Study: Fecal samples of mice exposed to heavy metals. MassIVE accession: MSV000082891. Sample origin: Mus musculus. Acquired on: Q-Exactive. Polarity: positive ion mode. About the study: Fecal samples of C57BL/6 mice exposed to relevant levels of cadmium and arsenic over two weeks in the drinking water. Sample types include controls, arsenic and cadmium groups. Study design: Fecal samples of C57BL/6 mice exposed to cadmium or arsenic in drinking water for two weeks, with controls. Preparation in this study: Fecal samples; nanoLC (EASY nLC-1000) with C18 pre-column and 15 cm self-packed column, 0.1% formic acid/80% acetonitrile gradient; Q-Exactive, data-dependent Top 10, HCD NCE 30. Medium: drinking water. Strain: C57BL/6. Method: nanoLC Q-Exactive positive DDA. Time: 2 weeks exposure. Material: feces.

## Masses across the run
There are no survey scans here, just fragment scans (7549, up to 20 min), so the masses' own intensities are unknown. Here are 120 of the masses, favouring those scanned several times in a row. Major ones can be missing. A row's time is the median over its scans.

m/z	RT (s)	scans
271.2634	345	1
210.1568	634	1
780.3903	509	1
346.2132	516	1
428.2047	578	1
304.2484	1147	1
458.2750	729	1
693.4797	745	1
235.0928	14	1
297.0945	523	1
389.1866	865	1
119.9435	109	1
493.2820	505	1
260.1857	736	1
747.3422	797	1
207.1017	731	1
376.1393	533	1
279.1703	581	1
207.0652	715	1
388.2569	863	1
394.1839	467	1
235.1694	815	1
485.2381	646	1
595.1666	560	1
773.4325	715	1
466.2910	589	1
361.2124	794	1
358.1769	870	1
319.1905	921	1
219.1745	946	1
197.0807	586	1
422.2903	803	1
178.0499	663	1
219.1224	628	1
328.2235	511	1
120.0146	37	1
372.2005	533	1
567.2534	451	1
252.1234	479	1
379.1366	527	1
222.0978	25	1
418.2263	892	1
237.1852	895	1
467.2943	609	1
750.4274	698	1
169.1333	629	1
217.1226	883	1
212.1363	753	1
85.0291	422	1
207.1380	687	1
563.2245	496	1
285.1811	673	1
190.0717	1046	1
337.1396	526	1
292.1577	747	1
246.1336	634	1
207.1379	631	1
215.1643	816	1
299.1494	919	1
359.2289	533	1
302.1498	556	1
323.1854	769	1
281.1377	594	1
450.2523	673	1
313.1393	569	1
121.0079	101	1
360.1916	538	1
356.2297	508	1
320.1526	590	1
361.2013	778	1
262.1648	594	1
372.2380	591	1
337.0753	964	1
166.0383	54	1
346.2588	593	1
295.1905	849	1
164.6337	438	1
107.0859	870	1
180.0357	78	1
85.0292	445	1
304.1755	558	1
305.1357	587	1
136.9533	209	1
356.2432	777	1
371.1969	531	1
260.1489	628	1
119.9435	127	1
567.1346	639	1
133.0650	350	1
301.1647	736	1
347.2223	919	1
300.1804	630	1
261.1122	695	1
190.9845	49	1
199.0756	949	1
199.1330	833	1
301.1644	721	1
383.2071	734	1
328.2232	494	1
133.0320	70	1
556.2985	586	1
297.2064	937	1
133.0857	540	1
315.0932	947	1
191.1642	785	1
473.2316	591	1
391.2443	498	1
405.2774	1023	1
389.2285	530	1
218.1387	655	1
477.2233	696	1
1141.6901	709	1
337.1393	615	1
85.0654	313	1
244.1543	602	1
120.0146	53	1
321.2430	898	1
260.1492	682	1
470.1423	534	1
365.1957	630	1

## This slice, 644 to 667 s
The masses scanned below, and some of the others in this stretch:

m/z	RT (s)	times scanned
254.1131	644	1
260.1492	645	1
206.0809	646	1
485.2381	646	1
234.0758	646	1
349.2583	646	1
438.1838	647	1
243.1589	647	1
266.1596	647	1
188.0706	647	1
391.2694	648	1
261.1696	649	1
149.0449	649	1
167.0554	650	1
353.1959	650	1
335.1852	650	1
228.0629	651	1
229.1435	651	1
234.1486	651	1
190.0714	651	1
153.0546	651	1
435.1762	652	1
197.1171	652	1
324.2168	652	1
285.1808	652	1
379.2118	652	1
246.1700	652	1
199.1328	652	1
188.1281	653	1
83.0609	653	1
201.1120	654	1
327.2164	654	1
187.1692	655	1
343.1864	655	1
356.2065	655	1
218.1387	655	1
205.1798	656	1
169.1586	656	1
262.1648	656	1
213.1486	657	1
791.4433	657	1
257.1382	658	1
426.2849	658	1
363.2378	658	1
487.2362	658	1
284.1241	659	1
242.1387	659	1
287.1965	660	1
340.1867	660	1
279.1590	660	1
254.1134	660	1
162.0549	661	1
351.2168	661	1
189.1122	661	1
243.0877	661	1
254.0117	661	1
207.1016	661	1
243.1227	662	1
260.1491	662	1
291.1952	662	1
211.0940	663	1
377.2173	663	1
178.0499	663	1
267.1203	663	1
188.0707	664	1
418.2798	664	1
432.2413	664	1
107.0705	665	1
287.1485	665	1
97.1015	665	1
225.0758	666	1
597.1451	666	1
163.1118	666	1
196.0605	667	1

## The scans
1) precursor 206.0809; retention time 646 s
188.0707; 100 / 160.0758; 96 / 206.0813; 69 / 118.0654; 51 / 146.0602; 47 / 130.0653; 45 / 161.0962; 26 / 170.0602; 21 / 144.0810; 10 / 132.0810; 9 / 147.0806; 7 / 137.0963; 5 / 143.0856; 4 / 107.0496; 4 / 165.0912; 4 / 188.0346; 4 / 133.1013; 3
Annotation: Level 2: Indolelactic acid | C11H11NO3 | [M+H]+ | c1(CC(O)C(=O)O)c[nH]c2ccccc12.
Annotated peaks: 118.0654 C8H8N+ (C3H4O3 lost); 130.0653 C9H8N+ indolylmethyl (quinolinium); 132.0810 C9H10N+ (C2H2O3 lost); 144.0810 C10H10N+ (CH2O3 lost); 146.0602 C9H8NO+ (C2H4O2 lost); 160.0758 C10H10NO+ (CH2O2 lost); 170.0602 C11H8NO+ (2 H2O lost); 188.0707 C11H10NO2+ (H2O lost); 206.0813 C11H12NO3+ precursor

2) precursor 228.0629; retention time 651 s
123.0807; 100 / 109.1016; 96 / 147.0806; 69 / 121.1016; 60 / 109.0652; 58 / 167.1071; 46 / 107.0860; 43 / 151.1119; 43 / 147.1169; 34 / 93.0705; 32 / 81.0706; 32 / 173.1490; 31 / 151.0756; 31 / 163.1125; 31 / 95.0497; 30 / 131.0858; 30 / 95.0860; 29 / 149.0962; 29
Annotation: Appears at about the same time as scan 1, and the two masses fit one molecule, C11H11NO3, as [M+H]+ there and [M+Na]+ here. That would make the ion C11H11NNaO3+.

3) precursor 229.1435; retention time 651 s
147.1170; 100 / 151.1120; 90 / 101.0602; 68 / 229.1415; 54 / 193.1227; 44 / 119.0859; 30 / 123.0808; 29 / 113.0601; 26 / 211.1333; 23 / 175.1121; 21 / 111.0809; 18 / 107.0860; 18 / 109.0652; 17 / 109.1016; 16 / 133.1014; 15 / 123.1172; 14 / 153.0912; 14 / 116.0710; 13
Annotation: Losses from the precursor: H2O to 211.1333, 2 H2O to 193.1227, 3 H2O to 175.1121. Low-mass fragments fit 123.1172 C9H15+, 123.0808 C8H11O+, 113.0601 C6H9O2+, 111.0809 C7H11O+, 109.1016 C8H13+, 109.0652 C7H9O+, 107.0860 C8H11+, 101.0602 C5H9O2+.

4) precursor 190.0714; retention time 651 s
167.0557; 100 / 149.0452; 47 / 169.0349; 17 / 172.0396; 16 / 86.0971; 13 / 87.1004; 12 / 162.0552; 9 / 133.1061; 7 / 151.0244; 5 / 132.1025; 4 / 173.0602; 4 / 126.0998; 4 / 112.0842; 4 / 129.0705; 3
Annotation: Likely siloxane background ion. (p = 0.95)

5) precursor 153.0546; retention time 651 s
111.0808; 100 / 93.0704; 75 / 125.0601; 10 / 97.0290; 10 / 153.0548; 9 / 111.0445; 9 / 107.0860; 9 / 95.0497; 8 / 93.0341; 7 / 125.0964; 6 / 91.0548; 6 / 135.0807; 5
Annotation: Ion formula C8H9O3+; adduct and structure open.

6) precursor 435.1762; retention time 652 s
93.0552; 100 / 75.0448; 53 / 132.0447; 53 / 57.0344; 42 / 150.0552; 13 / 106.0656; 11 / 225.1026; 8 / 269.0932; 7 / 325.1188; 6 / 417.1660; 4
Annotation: Best ion formula, uncertain: C21H27N2O8+. (p = 0.63).
Structure candidates for C21H26N2O8 [M+H]+, most likely first: 0.18 O=C(Nc1ccc(Cc2ccc(NC(=O)OCC(O)CO)cc2)cc1)OCC(O)CO (in silico); 0.82 none of these
Annotated peaks: 57.0344 C3H5O+; 75.0448 C3H7O2+; 93.0552 C3H9O3+; 106.0656 C7H8N+; 132.0447 C8H6NO+; 150.0552 C8H8NO2+; 225.1026 C14H13N2O+; 269.0932 C15H13N2O3+ (C6H14O5 lost); 325.1188 C18H17N2O4+

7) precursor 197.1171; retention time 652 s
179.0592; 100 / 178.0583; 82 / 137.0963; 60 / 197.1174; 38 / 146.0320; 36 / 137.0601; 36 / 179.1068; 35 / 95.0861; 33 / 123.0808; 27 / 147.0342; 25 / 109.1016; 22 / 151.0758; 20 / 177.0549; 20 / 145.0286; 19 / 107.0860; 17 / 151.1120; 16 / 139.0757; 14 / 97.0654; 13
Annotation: Best ion formula, uncertain: C11H17O3+. (p = 0.77).
Annotated peaks: 95.0861 C7H11+ (C4H6O3 lost); 97.0654 C6H9O+ (C5H8O2 lost); 107.0860 C8H11+ (C3H6O3 lost); 109.1016 C8H13+ (C3H4O3 lost); 123.0808 C8H11O+ (C3H6O2 lost); 137.0601 C8H9O2+ (C3H8O lost); 137.0963 C9H13O+ (C2H4O2 lost); 139.0757 C8H11O2+ (C3H6O lost); 151.0758 C9H11O2+ (C2H6O lost); 151.1120 C10H15O+ (CH2O2 lost); 179.1068 C11H15O2+ (H2O lost); 197.1174 C11H17O3+ precursor

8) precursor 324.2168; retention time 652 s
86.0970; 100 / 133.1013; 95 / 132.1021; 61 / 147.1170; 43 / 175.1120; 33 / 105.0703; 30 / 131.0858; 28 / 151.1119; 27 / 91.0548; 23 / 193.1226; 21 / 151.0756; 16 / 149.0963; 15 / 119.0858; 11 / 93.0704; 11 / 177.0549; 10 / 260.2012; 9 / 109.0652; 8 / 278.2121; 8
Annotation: Formula C18H29NO4, ion [M+H]+. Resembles JA-L-Ile (CCC=CCC1C(=O)CCC1CC(=O)NC(C(=O)O)C(C)CC) but not peak for peak; possibly an isomer. (Organic acids and derivatives / Carboxylic acids and derivatives).
Annotated peaks: 86.0970 C5H12N+; 91.0548 C7H7+; 93.0704 C7H9+; 105.0703 C8H9+; 109.0652 C7H9O+; 119.0858 C9H11+; 131.0858 C10H11+ (C8H19NO4 lost); 132.1021 C6H14NO2+ (C12H16O2 lost); 133.1013 C10H13+ (C8H17NO4 lost); 147.1170 C11H15+ (C7H15NO4 lost); 149.0963 C10H13O+ (C8H17NO3 lost); 151.1119 C10H15O+ (C8H15NO3 lost); 175.1120 C12H15O+ (C6H15NO3 lost); 193.1226 C12H17O2+ (C6H13NO2 lost); 260.2012 C17H26NO+ (CH2O2 + H2O lost); 278.2121 C17H28NO2+ (CH2O2 lost)

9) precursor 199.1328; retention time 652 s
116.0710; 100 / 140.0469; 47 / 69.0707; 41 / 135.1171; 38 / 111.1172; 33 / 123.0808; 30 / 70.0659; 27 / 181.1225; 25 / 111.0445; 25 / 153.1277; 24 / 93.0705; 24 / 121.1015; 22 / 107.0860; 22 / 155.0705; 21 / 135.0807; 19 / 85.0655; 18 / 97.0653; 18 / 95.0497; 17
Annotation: Losses from the precursor: H2O to 181.1225, CH2O2 to 153.1277, CH2O2 + H2O to 135.1171. Low-mass fragments fit 135.1171 C10H15+, 121.1015 C9H13+, 111.1172 C8H15+, 111.0445 C6H7O2+, 107.0860 C8H11+, 97.0653 C6H9O+, 95.0497 C6H7O+, 93.0705 C7H9+, 85.0655 C5H9O+, 69.0707 C5H9+.

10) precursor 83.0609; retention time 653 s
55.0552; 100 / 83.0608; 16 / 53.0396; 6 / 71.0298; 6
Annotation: Likely formula C4H6N2 ([M+H]+, ion C4H7N2+).

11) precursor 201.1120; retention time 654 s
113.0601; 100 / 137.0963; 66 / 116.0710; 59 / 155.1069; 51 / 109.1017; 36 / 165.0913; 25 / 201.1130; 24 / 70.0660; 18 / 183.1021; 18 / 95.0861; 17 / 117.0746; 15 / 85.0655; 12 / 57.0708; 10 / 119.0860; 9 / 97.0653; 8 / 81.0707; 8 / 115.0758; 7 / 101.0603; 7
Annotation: Losses from the precursor: H2O to 183.1021, 2 H2O to 165.0913, CH2O2 to 155.1069, CH2O2 + H2O to 137.0963. Low-mass fragments fit 115.0758 C6H11O2+, 113.0601 C6H9O2+, 109.1017 C8H13+, 101.0603 C5H9O2+, 97.0653 C6H9O+, 95.0861 C7H11+, 85.0655 C5H9O+, 81.0707 C6H9+, 70.0660 C4H8N+, 57.0708 C4H9+. Possible markers: 70.0660 (proline immonium).

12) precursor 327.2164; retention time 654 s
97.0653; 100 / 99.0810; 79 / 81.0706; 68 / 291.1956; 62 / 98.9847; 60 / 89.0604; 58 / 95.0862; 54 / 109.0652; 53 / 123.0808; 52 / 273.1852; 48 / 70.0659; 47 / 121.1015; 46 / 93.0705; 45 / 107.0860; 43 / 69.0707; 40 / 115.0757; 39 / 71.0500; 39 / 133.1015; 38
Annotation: Losses from the precursor: 2 H2O to 291.1956, 3 H2O to 273.1852. Low-mass fragments fit 133.1015 C10H13+, 121.1015 C9H13+, 115.0757 C6H11O2+, 109.0652 C7H9O+, 107.0860 C8H11+, 99.0810 C6H11O+, 97.0653 C6H9O+, 95.0862 C7H11+, 93.0705 C7H9+, 89.0604 C4H9O2+, 81.0706 C6H9+, 71.0500 C4H7O+, 70.0659 C4H8N+, 69.0707 C5H9+. Possible markers: 89.0604 (polyethylene glycol unit), 70.0659 (proline immonium).

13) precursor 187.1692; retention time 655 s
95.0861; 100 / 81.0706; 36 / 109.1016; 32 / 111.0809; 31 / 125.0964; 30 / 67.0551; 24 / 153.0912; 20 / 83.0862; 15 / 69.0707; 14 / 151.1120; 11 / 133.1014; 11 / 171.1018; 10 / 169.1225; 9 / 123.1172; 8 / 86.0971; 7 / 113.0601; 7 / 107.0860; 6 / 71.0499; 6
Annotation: Likely formula C11H22O2 ([M+H]+, ion C11H23O2+). (p = 0.81).
Annotated peaks: 67.0551 C5H7+; 69.0707 C5H9+ (C6H14O2 lost); 71.0499 C4H7O+ (C7H16O lost); 81.0706 C6H9+; 83.0862 C6H11+ (C5H12O2 lost); 95.0861 C7H11+; 107.0860 C8H11+; 109.1016 C8H13+; 123.1172 C9H15+; 125.0964 C8H13O+

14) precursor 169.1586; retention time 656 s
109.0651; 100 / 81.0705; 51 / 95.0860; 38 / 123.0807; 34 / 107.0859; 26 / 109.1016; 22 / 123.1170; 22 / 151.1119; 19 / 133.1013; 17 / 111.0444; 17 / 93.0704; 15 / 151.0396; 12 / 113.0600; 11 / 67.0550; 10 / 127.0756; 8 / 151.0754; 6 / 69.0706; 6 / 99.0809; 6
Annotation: Likely formula C11H20O ([M+H]+, ion C11H21O+). Much of the strong signal is not assigned to this ion.

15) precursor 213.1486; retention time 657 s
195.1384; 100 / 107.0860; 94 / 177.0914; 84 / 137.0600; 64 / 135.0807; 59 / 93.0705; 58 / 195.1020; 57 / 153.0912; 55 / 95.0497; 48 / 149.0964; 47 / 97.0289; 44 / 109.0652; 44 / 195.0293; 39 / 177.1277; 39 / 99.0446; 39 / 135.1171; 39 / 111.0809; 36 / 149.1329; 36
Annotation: Likely formula C12H20O3 ([M+H]+, ion C12H21O3+). (p = 0.85).
Annotated peaks: 93.0705 C7H9+ (C5H12O3 lost); 95.0497 C6H7O+ (C6H14O2 lost); 97.0289 C5H5O2+ (C7H16O lost); 99.0446 C5H7O2+ (C7H14O lost); 107.0860 C8H11+ (C4H10O3 lost); 109.0652 C7H9O+ (C5H12O2 lost); 111.0809 C7H11O+ (C5H10O2 lost); 135.0807 C9H11O+; 135.1171 C10H15+ (C2H6O3 lost); 149.0964 C10H13O+; 149.1329 C11H17+ (CH2O2 + H2O lost); 153.0912 C9H13O2+ (C3H8O lost); 177.1277 C12H17O+ (2 H2O lost); 195.1384 C12H19O2+ (H2O lost)

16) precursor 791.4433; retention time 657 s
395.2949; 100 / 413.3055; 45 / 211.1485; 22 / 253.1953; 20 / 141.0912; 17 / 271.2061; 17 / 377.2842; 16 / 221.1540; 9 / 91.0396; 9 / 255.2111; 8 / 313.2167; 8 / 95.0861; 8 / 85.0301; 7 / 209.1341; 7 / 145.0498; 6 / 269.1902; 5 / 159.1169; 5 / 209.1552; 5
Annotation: Best ion formula, uncertain: C39H67O16+. (p = 0.79). Likely class: Steroids and steroid derivatives.
Annotated peaks: 91.0396 C3H7O3+; 95.0861 C7H11+; 141.0912 C8H13O2+; 145.0498 C6H9O4+; 159.1169 C12H15+; 209.1341 C16H17+; 209.1552 C13H21O2+; 211.1485 C16H19+; 221.1540 C14H21O2+; 253.1953 C19H25+; 255.2111 C19H27+; 269.1902 C19H25O+; 271.2061 C19H27O+; 313.2167 C21H29O2+; 377.2842 C27H37O+; 395.2949 C27H39O2+; 413.3055 C27H41O3+

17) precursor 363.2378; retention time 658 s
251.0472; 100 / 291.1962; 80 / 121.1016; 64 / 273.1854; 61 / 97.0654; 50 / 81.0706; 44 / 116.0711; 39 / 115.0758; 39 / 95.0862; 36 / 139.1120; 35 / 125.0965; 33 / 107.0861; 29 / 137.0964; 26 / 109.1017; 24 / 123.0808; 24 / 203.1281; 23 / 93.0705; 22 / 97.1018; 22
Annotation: Low-mass fragments fit 125.0965 C8H13O+, 123.0808 C8H11O+, 121.1016 C9H13+, 116.0711 C5H10NO2+, 115.0758 C6H11O2+, 109.1017 C8H13+, 107.0861 C8H11+, 97.1018 C7H13+, 97.0654 C6H9O+, 95.0862 C7H11+, 93.0705 C7H9+, 81.0706 C6H9+.

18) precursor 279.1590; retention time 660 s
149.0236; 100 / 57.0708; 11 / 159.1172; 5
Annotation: Likely formula C16H22O4 ([M+H]+, ion C16H23O4+). (p = 1.00).
Structure candidates for C16H22O4 [M+H]+, most likely first: 0.17 Dibutyl phthalate, CCCCOC(=O)c1ccccc1C(=O)OCCCC; 0.08 Diisobutyl phthalate, CC(C)COC(=O)c1ccccc1C(=O)OCC(C)C; 0.05 Octyl hydrogen phthalate, CCCCCCCCOC(=O)c1ccccc1C(=O)O; 0.05 MEHP, CCCCC(CC)COC(=O)c1ccccc1C(=O)O; 0.65 none of these
Annotated peaks: 57.0708 C4H9+; 149.0236 C8H5O3+ (C8H18O lost); 159.1172 C12H15+ (C4H8O4 lost)

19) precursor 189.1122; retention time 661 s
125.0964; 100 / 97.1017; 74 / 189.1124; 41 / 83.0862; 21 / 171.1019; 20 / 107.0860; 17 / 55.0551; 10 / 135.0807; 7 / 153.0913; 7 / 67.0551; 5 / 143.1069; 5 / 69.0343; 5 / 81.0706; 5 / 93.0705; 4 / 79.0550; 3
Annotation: Neutral formula C9H16O4 ([M+H]+); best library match Azelaic acid, SMILES O=C(O)CCCCCCCC(=O)O. In shorthand, FA 9:1;O2.
Annotated peaks: 55.0551 C4H7+ (C5H10O4 lost); 67.0551 C5H7+ (C4H10O4 lost); 69.0343 C4H5O+ (C5H12O3 lost); 79.0550 C6H7+; 81.0706 C6H9+ (C3H8O4 lost); 83.0862 C6H11+ (C3H6O4 lost); 93.0705 C7H9+; 97.1017 C7H13+ (C2H4O4 lost); 107.0860 C8H11+; 125.0964 C8H13O+ (CH2O2 + H2O lost); 135.0807 C9H11O+ (3 H2O lost); 143.1069 C8H15O2+ (CH2O2 lost); 153.0913 C9H13O2+ (2 H2O lost); 171.1019 C9H15O3+ (H2O lost); 189.1124 C9H17O4+ precursor

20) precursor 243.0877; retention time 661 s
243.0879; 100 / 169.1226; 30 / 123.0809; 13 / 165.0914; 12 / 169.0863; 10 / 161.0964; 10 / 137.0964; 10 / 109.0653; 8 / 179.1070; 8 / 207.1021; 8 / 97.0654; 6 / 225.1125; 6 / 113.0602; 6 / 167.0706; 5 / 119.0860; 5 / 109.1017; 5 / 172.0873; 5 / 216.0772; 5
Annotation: Best ion formula, uncertain: C11H15O6+. This ion alone may not settle the call. (p = 0.86).
Annotated peaks: 97.0654 C6H9O+ (C5H6O5 lost); 109.0653 C7H9O+ (C4H6O5 lost); 109.1017 C8H13+ (C3H2O6 lost); 113.0602 C6H9O2+ (C5H6O4 lost); 119.0860 C9H11+ (C2H4O6 lost); 123.0809 C8H11O+ (C3H4O5 lost); 137.0964 C9H13O+ (C2H2O5 lost); 165.0914 C10H13O2+ (CH2O4 lost); 167.0706 C9H11O3+ (C2H4O3 lost); 169.0863 C9H13O3+ (C2H2O3 lost); 243.0879 C11H15O6+ precursor

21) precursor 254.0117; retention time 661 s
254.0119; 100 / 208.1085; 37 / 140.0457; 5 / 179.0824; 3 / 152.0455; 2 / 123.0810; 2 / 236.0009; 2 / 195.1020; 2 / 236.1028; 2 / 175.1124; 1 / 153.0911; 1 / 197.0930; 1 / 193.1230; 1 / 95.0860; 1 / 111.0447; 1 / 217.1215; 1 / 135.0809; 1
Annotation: No confident match or formula.

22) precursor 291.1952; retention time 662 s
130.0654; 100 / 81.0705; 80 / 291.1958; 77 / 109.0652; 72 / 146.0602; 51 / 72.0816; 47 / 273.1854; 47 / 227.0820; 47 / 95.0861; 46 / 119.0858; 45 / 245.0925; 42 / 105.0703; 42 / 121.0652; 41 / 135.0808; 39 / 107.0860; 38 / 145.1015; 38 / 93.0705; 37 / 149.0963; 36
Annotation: Ion formula C18H27O3+; adduct and structure open. (p = 1.00).
Annotated peaks: 81.0705 C6H9+; 93.0705 C7H9+ (C11H18O3 lost); 95.0861 C7H11+ (C11H16O3 lost); 105.0703 C8H9+ (C10H18O3 lost); 107.0860 C8H11+ (C10H16O3 lost); 109.0652 C7H9O+ (C11H18O2 lost); 119.0858 C9H11+ (C9H16O3 lost); 121.0652 C8H9O+ (C10H18O2 lost); 135.0808 C9H11O+ (C9H16O2 lost); 145.1015 C11H13+ (C7H14O3 lost); 149.0963 C10H13O+ (C8H14O2 lost); 273.1854 C18H25O2+ (H2O lost); 291.1958 C18H27O3+ precursor

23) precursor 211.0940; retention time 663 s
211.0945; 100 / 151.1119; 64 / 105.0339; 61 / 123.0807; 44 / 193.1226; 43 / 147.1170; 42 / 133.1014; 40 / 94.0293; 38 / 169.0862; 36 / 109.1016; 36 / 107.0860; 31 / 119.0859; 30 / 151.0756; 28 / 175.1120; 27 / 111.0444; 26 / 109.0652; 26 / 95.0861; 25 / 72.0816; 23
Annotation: Appears at about the same time as scan 19, and the two masses fit one molecule, C9H16O4, as [M+H]+ there and [M+Na]+ here. The ion is then C9H16NaO4+.
Annotated peaks: 95.0861 C7H11+ (C2H5NaO4 lost); 105.0339 C7H5O+; 107.0860 C8H11+; 109.0652 C7H9O+; 109.1016 C8H13+ (CH3NaO4 lost); 111.0444 C6H7O2+; 119.0859 C9H11+; 123.0807 C8H11O+; 151.0756 C9H11O2+; 169.0862 C9H13O3+; 211.0945 C9H16NaO4+ precursor

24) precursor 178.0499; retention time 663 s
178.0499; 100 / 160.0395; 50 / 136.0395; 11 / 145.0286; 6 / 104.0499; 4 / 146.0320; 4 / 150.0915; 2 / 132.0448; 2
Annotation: Likely formula C9H7NO3 ([M+H]+, ion C9H8NO3+). (p = 0.86).
Annotated peaks: 104.0499 C7H6N+ (C2H2O3 lost); 136.0395 C7H6NO2+ (C2H2O lost); 160.0395 C9H6NO2+ (H2O lost); 178.0499 C9H8NO3+ precursor

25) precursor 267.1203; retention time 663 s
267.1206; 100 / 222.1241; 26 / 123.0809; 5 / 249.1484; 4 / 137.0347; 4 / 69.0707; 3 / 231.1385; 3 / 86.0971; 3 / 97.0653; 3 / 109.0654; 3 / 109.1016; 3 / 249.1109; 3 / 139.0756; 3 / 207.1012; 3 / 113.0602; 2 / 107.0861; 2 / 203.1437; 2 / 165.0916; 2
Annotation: Losses from the precursor: H2O to 249.1109. Low-mass fragments fit 123.0809 C8H11O+, 113.0602 C6H9O2+, 109.1016 C8H13+, 109.0654 C7H9O+, 107.0861 C8H11+, 97.0653 C6H9O+, 69.0707 C5H9+.

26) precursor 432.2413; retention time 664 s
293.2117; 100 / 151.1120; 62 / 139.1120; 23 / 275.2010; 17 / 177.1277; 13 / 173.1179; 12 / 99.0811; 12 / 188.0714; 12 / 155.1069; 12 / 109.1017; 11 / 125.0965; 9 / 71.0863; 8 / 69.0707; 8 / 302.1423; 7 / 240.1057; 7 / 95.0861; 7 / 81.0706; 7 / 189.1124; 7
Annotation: Likely formula C21H37NO6S ([M+H]+, ion C21H38NO6S+). (p = 0.71).
Annotated peaks: 69.0707 C5H9+; 71.0863 C5H11+; 81.0706 C6H9+; 95.0861 C7H11+; 99.0811 C6H11O+; 109.1017 C8H13+; 125.0965 C8H13O+; 139.1120 C9H15O+; 151.1120 C10H15O+; 155.1069 C9H15O2+; 173.1179 C9H17O3+; 177.1277 C12H17O+; 188.0714 C11H10NO2+; 189.1124 C9H17O4+; 240.1057 C12H18NO2S+ (C9H20O4 lost); 275.2010 C18H27O2+; 293.2117 C18H29O3+ (C3H9NO3S lost); 302.1423 C14H24NO4S+ (C7H14O2 lost)

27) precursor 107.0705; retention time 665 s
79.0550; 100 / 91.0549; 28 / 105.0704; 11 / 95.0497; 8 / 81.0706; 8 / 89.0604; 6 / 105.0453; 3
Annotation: Ion formula C4H11O3+; adduct and structure open. A better scan would help confirm this. Much of the strong signal is not assigned to this ion.

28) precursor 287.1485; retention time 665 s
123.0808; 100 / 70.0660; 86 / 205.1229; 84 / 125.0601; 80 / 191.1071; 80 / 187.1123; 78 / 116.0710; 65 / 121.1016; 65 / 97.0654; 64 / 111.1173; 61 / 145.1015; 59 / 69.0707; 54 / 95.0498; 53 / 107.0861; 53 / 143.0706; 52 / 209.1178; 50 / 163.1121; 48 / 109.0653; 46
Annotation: Losses from the precursor: C6H8O6 to 111.1173, C6H12O6 to 107.0861. Low-mass fragments fit 145.1015 C11H13+, 125.0601 C7H9O2+, 123.0808 C8H11O+, 121.1016 C9H13+, 116.0710 C5H10NO2+, 111.1173 C8H15+, 109.0653 C7H9O+, 107.0861 C8H11+, 97.0654 C6H9O+, 95.0498 C6H7O+, 70.0660 C4H8N+, 69.0707 C5H9+. Possible markers: 70.0660 (proline immonium).

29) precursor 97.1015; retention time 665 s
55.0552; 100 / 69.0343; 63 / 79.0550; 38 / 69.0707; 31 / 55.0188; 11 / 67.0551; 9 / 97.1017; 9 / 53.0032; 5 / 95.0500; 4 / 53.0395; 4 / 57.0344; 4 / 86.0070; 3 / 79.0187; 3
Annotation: Ion formula C7H13+; adduct and structure open. A better scan would help confirm this. (p = 0.96).
Annotated peaks: 53.0395 C4H5+ (C3H8 lost); 55.0552 C4H7+ (C3H6 lost); 67.0551 C5H7+ (C2H6 lost); 69.0707 C5H9+ (C2H4 lost); 97.1017 C7H13+ precursor

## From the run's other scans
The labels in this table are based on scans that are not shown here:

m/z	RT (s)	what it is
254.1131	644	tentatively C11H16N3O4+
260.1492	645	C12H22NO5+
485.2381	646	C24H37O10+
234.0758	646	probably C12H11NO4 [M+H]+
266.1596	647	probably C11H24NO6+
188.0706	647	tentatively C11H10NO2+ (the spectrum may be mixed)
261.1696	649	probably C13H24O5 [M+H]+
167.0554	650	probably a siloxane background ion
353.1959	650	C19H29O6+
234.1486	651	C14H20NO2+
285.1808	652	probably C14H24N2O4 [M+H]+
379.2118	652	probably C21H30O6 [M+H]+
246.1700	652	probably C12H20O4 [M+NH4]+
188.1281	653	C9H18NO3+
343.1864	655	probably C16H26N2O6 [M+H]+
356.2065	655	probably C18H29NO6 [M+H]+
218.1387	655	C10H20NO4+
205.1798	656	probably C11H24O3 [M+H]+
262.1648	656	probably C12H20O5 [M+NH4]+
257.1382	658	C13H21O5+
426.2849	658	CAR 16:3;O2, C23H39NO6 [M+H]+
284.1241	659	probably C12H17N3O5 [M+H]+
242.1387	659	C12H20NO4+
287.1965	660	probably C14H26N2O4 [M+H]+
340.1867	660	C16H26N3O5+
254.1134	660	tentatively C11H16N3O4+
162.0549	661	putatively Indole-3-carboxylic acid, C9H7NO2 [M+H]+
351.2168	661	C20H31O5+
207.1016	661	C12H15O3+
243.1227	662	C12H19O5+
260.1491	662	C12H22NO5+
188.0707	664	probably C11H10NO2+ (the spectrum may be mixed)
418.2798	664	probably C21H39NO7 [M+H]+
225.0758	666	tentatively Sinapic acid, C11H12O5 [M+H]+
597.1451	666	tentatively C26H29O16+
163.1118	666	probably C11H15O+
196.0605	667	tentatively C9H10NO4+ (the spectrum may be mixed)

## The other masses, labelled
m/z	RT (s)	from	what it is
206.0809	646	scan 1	putatively Indolelactic acid, C11H11NO3 [M+H]+
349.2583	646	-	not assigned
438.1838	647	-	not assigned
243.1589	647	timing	probably [M+H-H2O]+ of the molecule that gives 261.1696 (C13H24O5)
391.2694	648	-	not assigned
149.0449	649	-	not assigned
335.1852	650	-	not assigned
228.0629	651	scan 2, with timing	probably [M+Na]+ of the molecule that gives 206.0809 (putatively Indolelactic acid)
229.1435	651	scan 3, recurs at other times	not assigned (perhaps background, or a peak's tail)
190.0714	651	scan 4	probably a siloxane background ion
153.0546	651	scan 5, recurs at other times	probably C8H9O3+ (perhaps background, or a peak's tail)
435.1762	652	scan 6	tentatively C21H27N2O8+
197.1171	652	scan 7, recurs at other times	tentatively C11H17O3+ (perhaps background, or a peak's tail)
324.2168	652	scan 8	tentatively JA-L-Ile or an isomer, C18H29NO4 [M+H]+
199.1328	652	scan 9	not assigned
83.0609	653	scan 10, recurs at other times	probably C4H6N2 [M+H]+ (perhaps background, or a peak's tail)
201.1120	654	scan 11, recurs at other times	not assigned (perhaps background, or a peak's tail)
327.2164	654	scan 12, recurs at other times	not assigned (perhaps background, or a peak's tail)
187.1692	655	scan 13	probably C11H22O2 [M+H]+
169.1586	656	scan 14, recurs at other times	probably C11H20O [M+H]+ (the spectrum may be mixed) (perhaps background, or a peak's tail)
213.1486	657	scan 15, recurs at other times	probably C12H20O3 [M+H]+ (perhaps background, or a peak's tail)
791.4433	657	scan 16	tentatively C39H67O16+
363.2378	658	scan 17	not assigned
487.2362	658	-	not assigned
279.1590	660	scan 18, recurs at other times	probably C16H22O4 [M+H]+ (perhaps background, or a peak's tail)
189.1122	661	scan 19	putatively Azelaic acid, C9H16O4 [M+H]+
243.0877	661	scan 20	tentatively C11H15O6+
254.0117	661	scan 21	not assigned
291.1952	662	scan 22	C18H27O3+
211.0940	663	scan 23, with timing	probably [M+Na]+ of the molecule that gives 189.1122 (putatively Azelaic acid)
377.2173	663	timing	probably [2M+H]+ of the molecule that gives 189.1122 (putatively Azelaic acid)
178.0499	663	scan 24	probably C9H7NO3 [M+H]+
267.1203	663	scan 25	not assigned
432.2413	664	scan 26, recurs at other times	probably C21H37NO6S [M+H]+ (perhaps background, or a peak's tail)
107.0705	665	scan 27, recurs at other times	probably C4H11O3+ (the spectrum may be mixed) (perhaps background, or a peak's tail)
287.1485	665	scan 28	not assigned
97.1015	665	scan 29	probably C7H13+

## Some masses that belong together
- At 646 s, 2 masses probably come from one molecule, putatively Indolelactic acid (C11H11NO3): 206.0809 [M+H]+ and 228.0629 [M+Na]+.
- At 649 s, 2 masses probably come from one molecule, C13H24O5: 261.1696 [M+H]+ and 243.1589 [M+H-H2O]+.
- At 661 s, 3 masses probably come from one molecule, putatively Azelaic acid (C9H16O4): 189.1122 [M+H]+, 211.0940 [M+Na]+ and 377.2173 [2M+H]+.